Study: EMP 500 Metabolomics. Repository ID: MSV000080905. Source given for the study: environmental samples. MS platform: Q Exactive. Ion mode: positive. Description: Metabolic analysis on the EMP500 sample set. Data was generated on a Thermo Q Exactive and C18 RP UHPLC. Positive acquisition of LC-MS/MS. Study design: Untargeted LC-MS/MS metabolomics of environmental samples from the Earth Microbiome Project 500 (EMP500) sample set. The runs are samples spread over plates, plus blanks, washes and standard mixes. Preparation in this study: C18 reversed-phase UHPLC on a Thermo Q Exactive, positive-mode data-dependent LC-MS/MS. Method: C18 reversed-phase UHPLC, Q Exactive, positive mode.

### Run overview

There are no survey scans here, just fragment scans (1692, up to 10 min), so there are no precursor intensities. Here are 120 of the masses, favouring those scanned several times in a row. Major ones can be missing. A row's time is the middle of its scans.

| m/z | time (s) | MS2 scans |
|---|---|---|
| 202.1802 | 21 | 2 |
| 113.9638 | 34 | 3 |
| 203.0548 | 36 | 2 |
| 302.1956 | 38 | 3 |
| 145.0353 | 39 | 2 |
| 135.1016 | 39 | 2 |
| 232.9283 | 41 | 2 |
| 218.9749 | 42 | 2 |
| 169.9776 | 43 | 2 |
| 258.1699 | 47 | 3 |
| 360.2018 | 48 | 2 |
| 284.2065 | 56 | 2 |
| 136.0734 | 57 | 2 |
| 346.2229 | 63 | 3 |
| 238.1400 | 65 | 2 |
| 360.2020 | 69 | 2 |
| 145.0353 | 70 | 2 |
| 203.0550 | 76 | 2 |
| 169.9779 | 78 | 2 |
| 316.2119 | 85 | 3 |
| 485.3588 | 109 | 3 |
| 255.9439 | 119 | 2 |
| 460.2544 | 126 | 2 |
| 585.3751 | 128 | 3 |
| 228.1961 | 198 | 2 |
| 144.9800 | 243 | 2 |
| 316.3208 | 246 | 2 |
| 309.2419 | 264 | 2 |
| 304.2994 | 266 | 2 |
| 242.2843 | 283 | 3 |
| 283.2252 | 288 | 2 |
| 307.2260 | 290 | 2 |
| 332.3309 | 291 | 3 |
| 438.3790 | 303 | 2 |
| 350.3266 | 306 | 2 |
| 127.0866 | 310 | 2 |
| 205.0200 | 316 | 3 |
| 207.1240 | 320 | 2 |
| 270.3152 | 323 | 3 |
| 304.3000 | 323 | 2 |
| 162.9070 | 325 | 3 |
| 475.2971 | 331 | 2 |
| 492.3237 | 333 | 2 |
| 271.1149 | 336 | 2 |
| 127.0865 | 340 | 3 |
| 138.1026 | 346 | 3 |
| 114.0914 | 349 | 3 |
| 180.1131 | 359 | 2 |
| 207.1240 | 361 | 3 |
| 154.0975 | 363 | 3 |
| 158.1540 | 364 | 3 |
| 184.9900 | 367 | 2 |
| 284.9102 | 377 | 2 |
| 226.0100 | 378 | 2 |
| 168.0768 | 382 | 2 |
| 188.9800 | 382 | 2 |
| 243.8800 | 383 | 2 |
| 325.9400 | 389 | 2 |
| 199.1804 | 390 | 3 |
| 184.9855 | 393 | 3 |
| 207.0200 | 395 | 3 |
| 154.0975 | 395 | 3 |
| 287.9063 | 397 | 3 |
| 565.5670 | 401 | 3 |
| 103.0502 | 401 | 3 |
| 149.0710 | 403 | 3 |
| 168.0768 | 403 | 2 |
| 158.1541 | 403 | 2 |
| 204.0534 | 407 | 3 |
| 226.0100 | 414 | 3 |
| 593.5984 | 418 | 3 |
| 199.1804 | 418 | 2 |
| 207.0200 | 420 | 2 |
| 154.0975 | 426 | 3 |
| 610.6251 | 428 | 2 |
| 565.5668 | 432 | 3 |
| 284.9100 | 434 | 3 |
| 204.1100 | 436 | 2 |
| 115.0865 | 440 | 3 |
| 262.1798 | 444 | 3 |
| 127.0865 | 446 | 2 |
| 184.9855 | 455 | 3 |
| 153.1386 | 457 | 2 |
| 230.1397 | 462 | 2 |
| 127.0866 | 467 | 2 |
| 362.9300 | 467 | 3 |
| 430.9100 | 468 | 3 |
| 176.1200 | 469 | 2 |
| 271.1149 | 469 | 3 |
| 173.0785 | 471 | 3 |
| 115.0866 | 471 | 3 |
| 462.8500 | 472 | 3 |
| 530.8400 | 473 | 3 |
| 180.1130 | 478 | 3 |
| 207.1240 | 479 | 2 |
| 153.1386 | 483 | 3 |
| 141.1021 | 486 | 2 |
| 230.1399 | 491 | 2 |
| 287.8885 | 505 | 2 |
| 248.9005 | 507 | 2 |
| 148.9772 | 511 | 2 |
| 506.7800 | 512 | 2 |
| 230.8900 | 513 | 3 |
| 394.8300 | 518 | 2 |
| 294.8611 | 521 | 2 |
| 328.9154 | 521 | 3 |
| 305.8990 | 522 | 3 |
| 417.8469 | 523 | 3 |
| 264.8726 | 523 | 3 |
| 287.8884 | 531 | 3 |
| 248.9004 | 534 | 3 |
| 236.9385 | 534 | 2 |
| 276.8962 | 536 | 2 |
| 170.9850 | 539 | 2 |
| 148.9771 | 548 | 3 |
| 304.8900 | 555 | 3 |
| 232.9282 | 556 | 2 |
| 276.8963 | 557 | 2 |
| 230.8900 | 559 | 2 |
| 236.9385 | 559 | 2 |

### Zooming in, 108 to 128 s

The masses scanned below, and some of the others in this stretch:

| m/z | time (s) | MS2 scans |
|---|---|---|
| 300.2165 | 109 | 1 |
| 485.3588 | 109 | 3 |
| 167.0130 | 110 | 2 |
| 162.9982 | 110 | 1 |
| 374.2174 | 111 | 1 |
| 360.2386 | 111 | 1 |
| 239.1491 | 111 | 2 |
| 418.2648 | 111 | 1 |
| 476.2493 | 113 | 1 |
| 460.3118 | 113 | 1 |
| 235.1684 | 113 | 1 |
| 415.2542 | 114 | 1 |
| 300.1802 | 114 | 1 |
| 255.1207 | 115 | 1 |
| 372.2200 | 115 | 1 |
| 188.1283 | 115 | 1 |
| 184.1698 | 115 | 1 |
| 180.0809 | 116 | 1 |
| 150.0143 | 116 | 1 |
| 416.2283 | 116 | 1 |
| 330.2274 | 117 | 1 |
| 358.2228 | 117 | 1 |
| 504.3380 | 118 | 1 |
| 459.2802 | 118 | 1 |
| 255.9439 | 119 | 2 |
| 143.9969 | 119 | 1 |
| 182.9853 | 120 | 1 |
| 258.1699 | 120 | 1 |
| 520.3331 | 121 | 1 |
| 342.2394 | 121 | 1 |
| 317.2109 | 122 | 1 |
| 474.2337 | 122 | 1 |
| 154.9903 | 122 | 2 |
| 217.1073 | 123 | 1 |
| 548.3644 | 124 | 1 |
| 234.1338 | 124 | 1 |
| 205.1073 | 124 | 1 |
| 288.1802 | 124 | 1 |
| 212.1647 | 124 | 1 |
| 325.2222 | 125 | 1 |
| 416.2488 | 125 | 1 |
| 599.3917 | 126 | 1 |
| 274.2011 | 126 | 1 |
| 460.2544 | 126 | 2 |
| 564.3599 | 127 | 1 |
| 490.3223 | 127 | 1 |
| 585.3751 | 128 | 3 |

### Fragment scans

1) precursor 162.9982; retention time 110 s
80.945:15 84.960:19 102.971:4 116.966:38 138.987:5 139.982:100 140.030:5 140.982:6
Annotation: Likely inorganic or metal-containing ion. This scan alone may not settle the call. Confidence 0.78.

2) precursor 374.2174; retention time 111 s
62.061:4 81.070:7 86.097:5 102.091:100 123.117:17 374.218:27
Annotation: Ion formula probably C18H32NO7+. This scan alone may not settle the call. Confidence 0.74.
Peaks: 62.061 C2H8NO+ | 81.070 C6H9+ | 86.097 C5H12N+ | 102.091 C5H12NO+ | 123.117 C9H15+ | 374.218 C18H32NO7+ precursor

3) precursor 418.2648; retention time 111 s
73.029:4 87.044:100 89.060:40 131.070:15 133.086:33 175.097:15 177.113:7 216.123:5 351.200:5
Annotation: Ion formula probably C17H40NO10+. Confidence 0.67.
Peaks: 73.029 C3H5O2+ | 87.044 C4H7O2+ | 89.060 C4H9O2+ | 131.070 C6H11O3+ | 133.086 C6H13O3+ | 175.097 C8H15O4+ | 177.113 C8H17O4+ | 216.123 C10H18NO4+ | 351.200 C16H31O8+

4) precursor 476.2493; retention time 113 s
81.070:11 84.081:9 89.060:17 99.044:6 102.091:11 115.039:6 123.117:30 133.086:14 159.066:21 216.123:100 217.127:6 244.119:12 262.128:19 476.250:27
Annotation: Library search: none. Candidate ion formulas, none certain: C22H38NO10+ 0.54. If C22H38NO10+: assigned ions: 262.128 C11H20NO6+, 244.119 C11H18NO5+, 216.123 C10H18NO4+, 159.066 C7H11O4+, 133.086 C6H13O3+, 123.117 C9H15+, 115.039 C5H7O3+, 99.044 C5H7O2+, 89.060 C4H9O2+, 81.070 C6H9+.

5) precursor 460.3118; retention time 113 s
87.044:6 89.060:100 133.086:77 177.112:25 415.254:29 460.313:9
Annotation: Tentatively PEG-10EO, CCOCCOCCOCCOCCOCCOCCOCCOCCOCCO (C20H42O10, [M+NH4]+). Confidence 0.55.
Ranked candidates for C20H42O10 [M+NH4]+: 55% PEG-10EO, CCOCCOCCOCCOCCOCCOCCOCCOCCOCCO | 45% something else
Peaks: 87.044 C4H7O2+ | 89.060 C4H9O2+ | 133.086 C6H13O3+ | 177.112 C8H17O4+ | 415.254 C18H39O10+ | 460.313 C20H46NO10+ precursor

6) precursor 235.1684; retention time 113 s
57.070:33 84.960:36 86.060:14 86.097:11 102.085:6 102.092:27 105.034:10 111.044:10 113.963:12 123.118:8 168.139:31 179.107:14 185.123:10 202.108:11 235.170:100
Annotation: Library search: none. No confident formula. Precursor loses C4H8 to 179.107. Small ions: 123.118 C9H15+, 86.097 C5H12N+, 57.070 C4H9+. Possible markers: 86.097 (leucine or isoleucine immonium).

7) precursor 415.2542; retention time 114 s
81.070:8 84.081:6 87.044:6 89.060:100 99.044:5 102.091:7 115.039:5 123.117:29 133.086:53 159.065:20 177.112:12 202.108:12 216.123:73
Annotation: Likely Nonaethylene glycol, OCCOCCOCCOCCOCCOCCOCCOCCOCCO (C18H38O10, [M+H]+). Confidence 0.86.
Ranked candidates for C18H38O10 [M+H]+: 86% Nonaethylene glycol, OCCOCCOCCOCCOCCOCCOCCOCCOCCO | 14% something else
Peaks: 81.070 C6H9+ | 87.044 C4H7O2+ | 89.060 C4H9O2+ (*CCOCCO) | 99.044 C5H7O2+ | 115.039 C5H7O3+ | 123.117 C9H15+ | 133.086 C6H13O3+ (*CCOCCOCCO) | 159.065 C7H11O4+ | 177.112 C8H17O4+ (*CCOCCOCCOCCO)

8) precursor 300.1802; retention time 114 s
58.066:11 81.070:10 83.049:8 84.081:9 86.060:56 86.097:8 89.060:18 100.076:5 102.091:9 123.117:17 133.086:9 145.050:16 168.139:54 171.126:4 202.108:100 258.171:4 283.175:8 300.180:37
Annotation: Ion formula C15H26NO5+; adduct and structure open. This scan alone may not settle the call. Confidence 0.94.
Peaks: 81.070 C6H9+ | 83.049 C5H7O+ | 89.060 C4H9O2+ | 123.117 C9H15+ | 133.086 C6H13O3+ | 145.050 C6H9O4+ | 168.139 C10H18NO+ | 202.108 C9H16NO4+ | 258.171 C13H24NO4+ | 300.180 C15H26NO5+ precursor

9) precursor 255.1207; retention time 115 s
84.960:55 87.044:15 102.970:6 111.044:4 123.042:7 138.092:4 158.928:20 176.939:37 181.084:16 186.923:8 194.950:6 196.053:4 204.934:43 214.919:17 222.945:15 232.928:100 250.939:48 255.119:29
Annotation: Likely inorganic or metal-containing ion. Confidence 0.80.

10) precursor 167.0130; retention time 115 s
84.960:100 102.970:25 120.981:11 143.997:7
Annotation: Likely inorganic or metal-containing ion. Confidence 0.80.

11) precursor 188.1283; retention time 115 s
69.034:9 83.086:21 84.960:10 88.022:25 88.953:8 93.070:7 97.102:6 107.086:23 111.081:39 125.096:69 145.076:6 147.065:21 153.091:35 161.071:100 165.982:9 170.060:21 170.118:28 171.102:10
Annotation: Ion formula C9H18NO3+; adduct and structure open. Confidence 1.00.
Peaks: 69.034 C4H5O+ | 83.086 C6H11+ | 93.070 C7H9+ | 97.102 C7H13+ | 107.086 C8H11+ | 111.081 C7H11O+ | 125.096 C8H13O+ | 153.091 C9H13O2+ | 170.118 C9H16NO2+ | 171.102 C9H15O3+

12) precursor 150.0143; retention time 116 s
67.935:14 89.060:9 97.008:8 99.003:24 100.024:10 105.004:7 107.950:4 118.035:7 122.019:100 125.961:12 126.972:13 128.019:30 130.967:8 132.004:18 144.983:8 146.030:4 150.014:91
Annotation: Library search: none. No confident formula. Precursor loses H2O to 132.004, CO to 122.019.

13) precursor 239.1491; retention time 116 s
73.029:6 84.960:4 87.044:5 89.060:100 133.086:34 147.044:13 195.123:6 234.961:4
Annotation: Likely pentaethylene glycol, OCCOCCOCCOCCOCCO (C10H22O6, [M+H]+). Confidence 0.84. Class: Organooxygen compounds.
Ranked candidates for C10H22O6 [M+H]+: 84% pentaethylene glycol, OCCOCCOCCOCCOCCO | 16% something else
Peaks: 73.029 C3H5O2+ | 87.044 C4H7O2+ | 89.060 C4H9O2+ (*CCOCCO) | 133.086 C6H13O3+ (*CCOCCOCCO) | 195.123 C8H19O5+

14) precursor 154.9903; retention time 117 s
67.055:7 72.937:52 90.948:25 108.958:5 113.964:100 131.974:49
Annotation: Likely inorganic or metal-containing ion. Confidence 0.80.

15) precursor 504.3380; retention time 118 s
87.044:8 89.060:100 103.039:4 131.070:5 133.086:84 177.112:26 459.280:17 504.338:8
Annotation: Tentatively CCOCCOCCOCCOCCOCCOCCOCCOCCOCCOCCO (C22H46O11, [M+NH4]+). Confidence 0.64. Class: Organooxygen compounds.
Ranked candidates for C22H46O11 [M+NH4]+: 64% CCOCCOCCOCCOCCOCCOCCOCCOCCOCCOCCO | 3% OCCOCCOCCOCCOCCCCOCCOCCOCCOCCOCCO | 33% something else
Peaks: 87.044 C4H7O2+ | 89.060 C4H9O2+ | 103.039 C4H7O3+ | 131.070 C6H11O3+ | 133.086 C6H13O3+ | 177.112 C8H17O4+ | 459.280 C20H43O11+ | 504.338 C22H50NO11+ precursor

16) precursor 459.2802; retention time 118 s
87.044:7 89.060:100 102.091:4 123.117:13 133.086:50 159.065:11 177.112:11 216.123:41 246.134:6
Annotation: Likely decaethylene glycol, OCCOCCOCCOCCOCCOCCOCCOCCOCCOCCO (C20H42O11, [M+H]+). Confidence 0.76. Class: Organooxygen compounds.
Ranked candidates for C20H42O11 [M+H]+: 76% decaethylene glycol, OCCOCCOCCOCCOCCOCCOCCOCCOCCOCCO | 24% something else
Peaks: 87.044 C4H7O2+ | 89.060 C4H9O2+ (*CCOCCO) | 123.117 C9H15+ | 133.086 C6H13O3+ (*CCOCCOCCO) | 159.065 C7H11O4+ | 177.112 C8H17O4+ (*CCOCCOCCOCCO)

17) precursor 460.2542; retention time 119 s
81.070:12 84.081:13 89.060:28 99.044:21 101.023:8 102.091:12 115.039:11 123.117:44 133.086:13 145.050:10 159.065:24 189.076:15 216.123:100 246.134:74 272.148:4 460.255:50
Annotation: Likely formula C22H37NO9 ([M+H]+, ion C22H38NO9+). Confidence 0.85.
Ranked candidates for C22H37NO9 [M+H]+: 20% COC(=O)CCC(=O)OC1CC(C)(C)N(CCOC(=O)CCC(=O)OCCO)C(C)(C)C1 (in silico) | 80% something else
Peaks: 81.070 C6H9+ | 84.081 C5H10N+ | 89.060 C4H9O2+ | 99.044 C5H7O2+ | 101.023 C4H5O3+ | 102.091 C5H12NO+ | 115.039 C5H7O3+ | 123.117 C9H15+ | 133.086 C6H13O3+ | 145.050 C6H9O4+ | 159.065 C7H11O4+ | 189.076 C8H13O5+ | 216.123 C10H18NO4+ | 246.134 C11H20NO5+ | 272.148 C13H22NO5+ | 460.255 C22H38NO9+ precursor

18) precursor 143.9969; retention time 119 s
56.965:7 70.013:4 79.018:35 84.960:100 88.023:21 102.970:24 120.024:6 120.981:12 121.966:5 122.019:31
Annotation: Likely inorganic or metal-containing ion. This scan alone may not settle the call. Confidence 0.75.

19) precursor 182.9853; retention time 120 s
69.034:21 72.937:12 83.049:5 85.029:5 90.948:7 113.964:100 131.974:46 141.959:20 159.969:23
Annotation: Likely inorganic or metal-containing ion. Confidence 0.80.

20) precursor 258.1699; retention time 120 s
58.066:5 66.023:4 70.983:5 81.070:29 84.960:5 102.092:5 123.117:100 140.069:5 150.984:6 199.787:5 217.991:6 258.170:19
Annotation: Likely formula C13H20O4 ([M+NH4]+, ion C13H24NO4+). Confidence 0.78.
Peaks: 81.070 C6H9+ | 123.117 C9H15+ | 258.170 C13H24NO4+ precursor

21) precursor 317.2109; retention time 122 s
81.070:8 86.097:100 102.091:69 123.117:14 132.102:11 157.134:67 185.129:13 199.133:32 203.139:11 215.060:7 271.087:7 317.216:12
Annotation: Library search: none. No confident formula. Small ions: 123.117 C9H15+, 86.097 C5H12N+, 81.070 C6H9+. Possible markers: 86.097 (leucine or isoleucine immonium).

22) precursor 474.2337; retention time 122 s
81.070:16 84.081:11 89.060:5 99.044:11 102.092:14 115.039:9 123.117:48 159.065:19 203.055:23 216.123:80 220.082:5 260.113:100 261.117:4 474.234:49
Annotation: Ion formula probably C22H36NO10+. Confidence 0.70.
Peaks: 81.070 C6H9+ | 84.081 C5H10N+ | 89.060 C4H9O2+ | 99.044 C5H7O2+ | 102.092 C5H12NO+ | 115.039 C5H7O3+ | 123.117 C9H15+ | 159.065 C7H11O4+ | 203.055 C8H11O6+ | 216.123 C10H18NO4+ | 220.082 C8H14NO6+ | 260.113 C11H18NO6+ | 474.234 C22H36NO10+ precursor

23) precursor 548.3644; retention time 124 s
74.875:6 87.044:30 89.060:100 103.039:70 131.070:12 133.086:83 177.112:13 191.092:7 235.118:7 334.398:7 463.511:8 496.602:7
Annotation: Likely formula C24H50O12 ([M+NH4]+, ion C24H54NO12+). Confidence 0.94. Class: Organooxygen compounds.
Peaks: 87.044 C4H7O2+ | 89.060 C4H9O2+ | 103.039 C4H7O3+ | 131.070 C6H11O3+ | 133.086 C6H13O3+ | 177.112 C8H17O4+ | 191.092 C8H15O5+ | 235.118 C10H19O6+

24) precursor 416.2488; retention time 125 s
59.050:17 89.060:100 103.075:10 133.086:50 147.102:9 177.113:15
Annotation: Likely formula C17H34O10 ([M+NH4]+, ion C17H38NO10+). Confidence 0.85. Class: Carboxylic acids and derivatives.
Ranked candidates for C17H34O10 [M+NH4]+: 21% O=COCCOCCOCCOCCOCCOCCOCCOCCO (in silico) | 79% something else
Peaks: 59.050 C3H7O+ | 89.060 C4H9O2+ | 103.075 C5H11O2+ | 133.086 C6H13O3+ | 147.102 C7H15O3+ | 177.113 C8H17O4+

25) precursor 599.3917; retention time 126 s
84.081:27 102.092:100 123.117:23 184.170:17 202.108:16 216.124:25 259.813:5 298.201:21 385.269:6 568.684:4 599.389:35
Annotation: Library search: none. No confident formula. Small ions: 123.117 C9H15+, 84.081 C5H10N+. Possible markers: 84.081 (lysine or pipecolate immonium).

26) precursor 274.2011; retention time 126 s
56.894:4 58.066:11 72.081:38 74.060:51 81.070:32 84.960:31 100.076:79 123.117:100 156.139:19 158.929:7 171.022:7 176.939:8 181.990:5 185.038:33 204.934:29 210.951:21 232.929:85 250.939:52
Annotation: Likely formula C14H27NO4 ([M+H]+, ion C14H28NO4+). Confidence 0.73.
Peaks: 58.066 C3H8N+ | 72.081 C4H10N+ | 74.060 C3H8NO+ | 81.070 C6H9+ | 100.076 C5H10NO+ | 123.117 C9H15+ | 156.139 C9H18NO+

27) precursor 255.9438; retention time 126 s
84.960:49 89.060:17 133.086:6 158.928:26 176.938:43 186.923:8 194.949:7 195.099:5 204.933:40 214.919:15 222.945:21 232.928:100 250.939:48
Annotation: Likely inorganic or metal-containing ion. Confidence 0.80.

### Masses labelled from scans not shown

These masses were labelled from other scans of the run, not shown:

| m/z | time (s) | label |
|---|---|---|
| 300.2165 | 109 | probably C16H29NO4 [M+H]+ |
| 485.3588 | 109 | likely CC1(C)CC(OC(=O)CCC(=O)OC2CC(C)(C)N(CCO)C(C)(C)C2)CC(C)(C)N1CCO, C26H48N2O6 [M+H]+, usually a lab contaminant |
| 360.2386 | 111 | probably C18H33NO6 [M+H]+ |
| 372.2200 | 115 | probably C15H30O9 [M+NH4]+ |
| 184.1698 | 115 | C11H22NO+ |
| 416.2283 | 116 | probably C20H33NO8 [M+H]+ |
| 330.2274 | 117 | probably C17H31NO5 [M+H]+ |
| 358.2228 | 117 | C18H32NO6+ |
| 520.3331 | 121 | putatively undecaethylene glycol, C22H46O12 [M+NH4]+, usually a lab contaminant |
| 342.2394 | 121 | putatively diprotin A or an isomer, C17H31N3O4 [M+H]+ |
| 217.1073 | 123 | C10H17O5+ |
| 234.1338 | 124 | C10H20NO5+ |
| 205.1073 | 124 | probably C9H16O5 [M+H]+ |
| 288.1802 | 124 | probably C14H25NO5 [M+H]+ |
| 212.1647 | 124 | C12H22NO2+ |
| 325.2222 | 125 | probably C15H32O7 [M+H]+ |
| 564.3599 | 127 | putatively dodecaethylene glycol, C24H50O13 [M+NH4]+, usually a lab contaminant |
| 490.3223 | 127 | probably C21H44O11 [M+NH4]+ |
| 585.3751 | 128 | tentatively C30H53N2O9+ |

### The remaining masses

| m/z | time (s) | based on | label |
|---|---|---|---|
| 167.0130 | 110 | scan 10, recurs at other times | probably an inorganic or metal-containing ion (perhaps background, or a peak's tail) |
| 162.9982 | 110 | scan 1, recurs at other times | probably an inorganic or metal-containing ion (perhaps background, or a peak's tail) |
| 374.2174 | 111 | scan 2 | tentatively C18H32NO7+ |
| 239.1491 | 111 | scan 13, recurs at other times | likely pentaethylene glycol, C10H22O6 [M+H]+, usually a lab contaminant (perhaps background, or a peak's tail) |
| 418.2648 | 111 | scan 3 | tentatively C17H40NO10+ |
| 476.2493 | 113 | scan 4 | not assigned |
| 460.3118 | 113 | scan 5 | tentatively PEG-10EO, C20H42O10 [M+NH4]+, usually a lab contaminant |
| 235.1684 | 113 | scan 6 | not assigned |
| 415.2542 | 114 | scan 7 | likely Nonaethylene glycol, C18H38O10 [M+H]+, usually a lab contaminant |
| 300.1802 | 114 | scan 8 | probably C15H26NO5+ |
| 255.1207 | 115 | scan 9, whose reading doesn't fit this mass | not assigned |
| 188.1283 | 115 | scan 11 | C9H18NO3+ |
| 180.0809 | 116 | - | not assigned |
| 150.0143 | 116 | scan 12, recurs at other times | not assigned (perhaps background, or a peak's tail) |
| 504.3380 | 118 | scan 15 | tentatively CCOCCOCCOCCOCCOCCOCCOCCOCCOCCOCCO, C22H46O11 [M+NH4]+, usually a lab contaminant |
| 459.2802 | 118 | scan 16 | likely decaethylene glycol, C20H42O11 [M+H]+, usually a lab contaminant |
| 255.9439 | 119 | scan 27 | probably an inorganic or metal-containing ion |
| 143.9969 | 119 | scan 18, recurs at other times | probably an inorganic or metal-containing ion (perhaps background, or a peak's tail) |
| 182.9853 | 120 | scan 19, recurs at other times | probably an inorganic or metal-containing ion (perhaps background, or a peak's tail) |
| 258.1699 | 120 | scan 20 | probably C13H20O4 [M+NH4]+ |
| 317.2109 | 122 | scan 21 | not assigned |
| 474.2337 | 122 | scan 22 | tentatively C22H36NO10+ |
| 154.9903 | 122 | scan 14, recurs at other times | probably an inorganic or metal-containing ion (perhaps background, or a peak's tail) |
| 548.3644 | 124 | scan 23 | probably C24H50O12 [M+NH4]+, in a PEG-type series, so probably a contaminant |
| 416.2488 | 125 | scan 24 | probably C17H34O10 [M+NH4]+ |
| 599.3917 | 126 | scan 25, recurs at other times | not assigned (perhaps background, or a peak's tail) |
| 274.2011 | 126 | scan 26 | probably C14H27NO4 [M+H]+ |
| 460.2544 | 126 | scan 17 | probably C22H37NO9 [M+H]+ |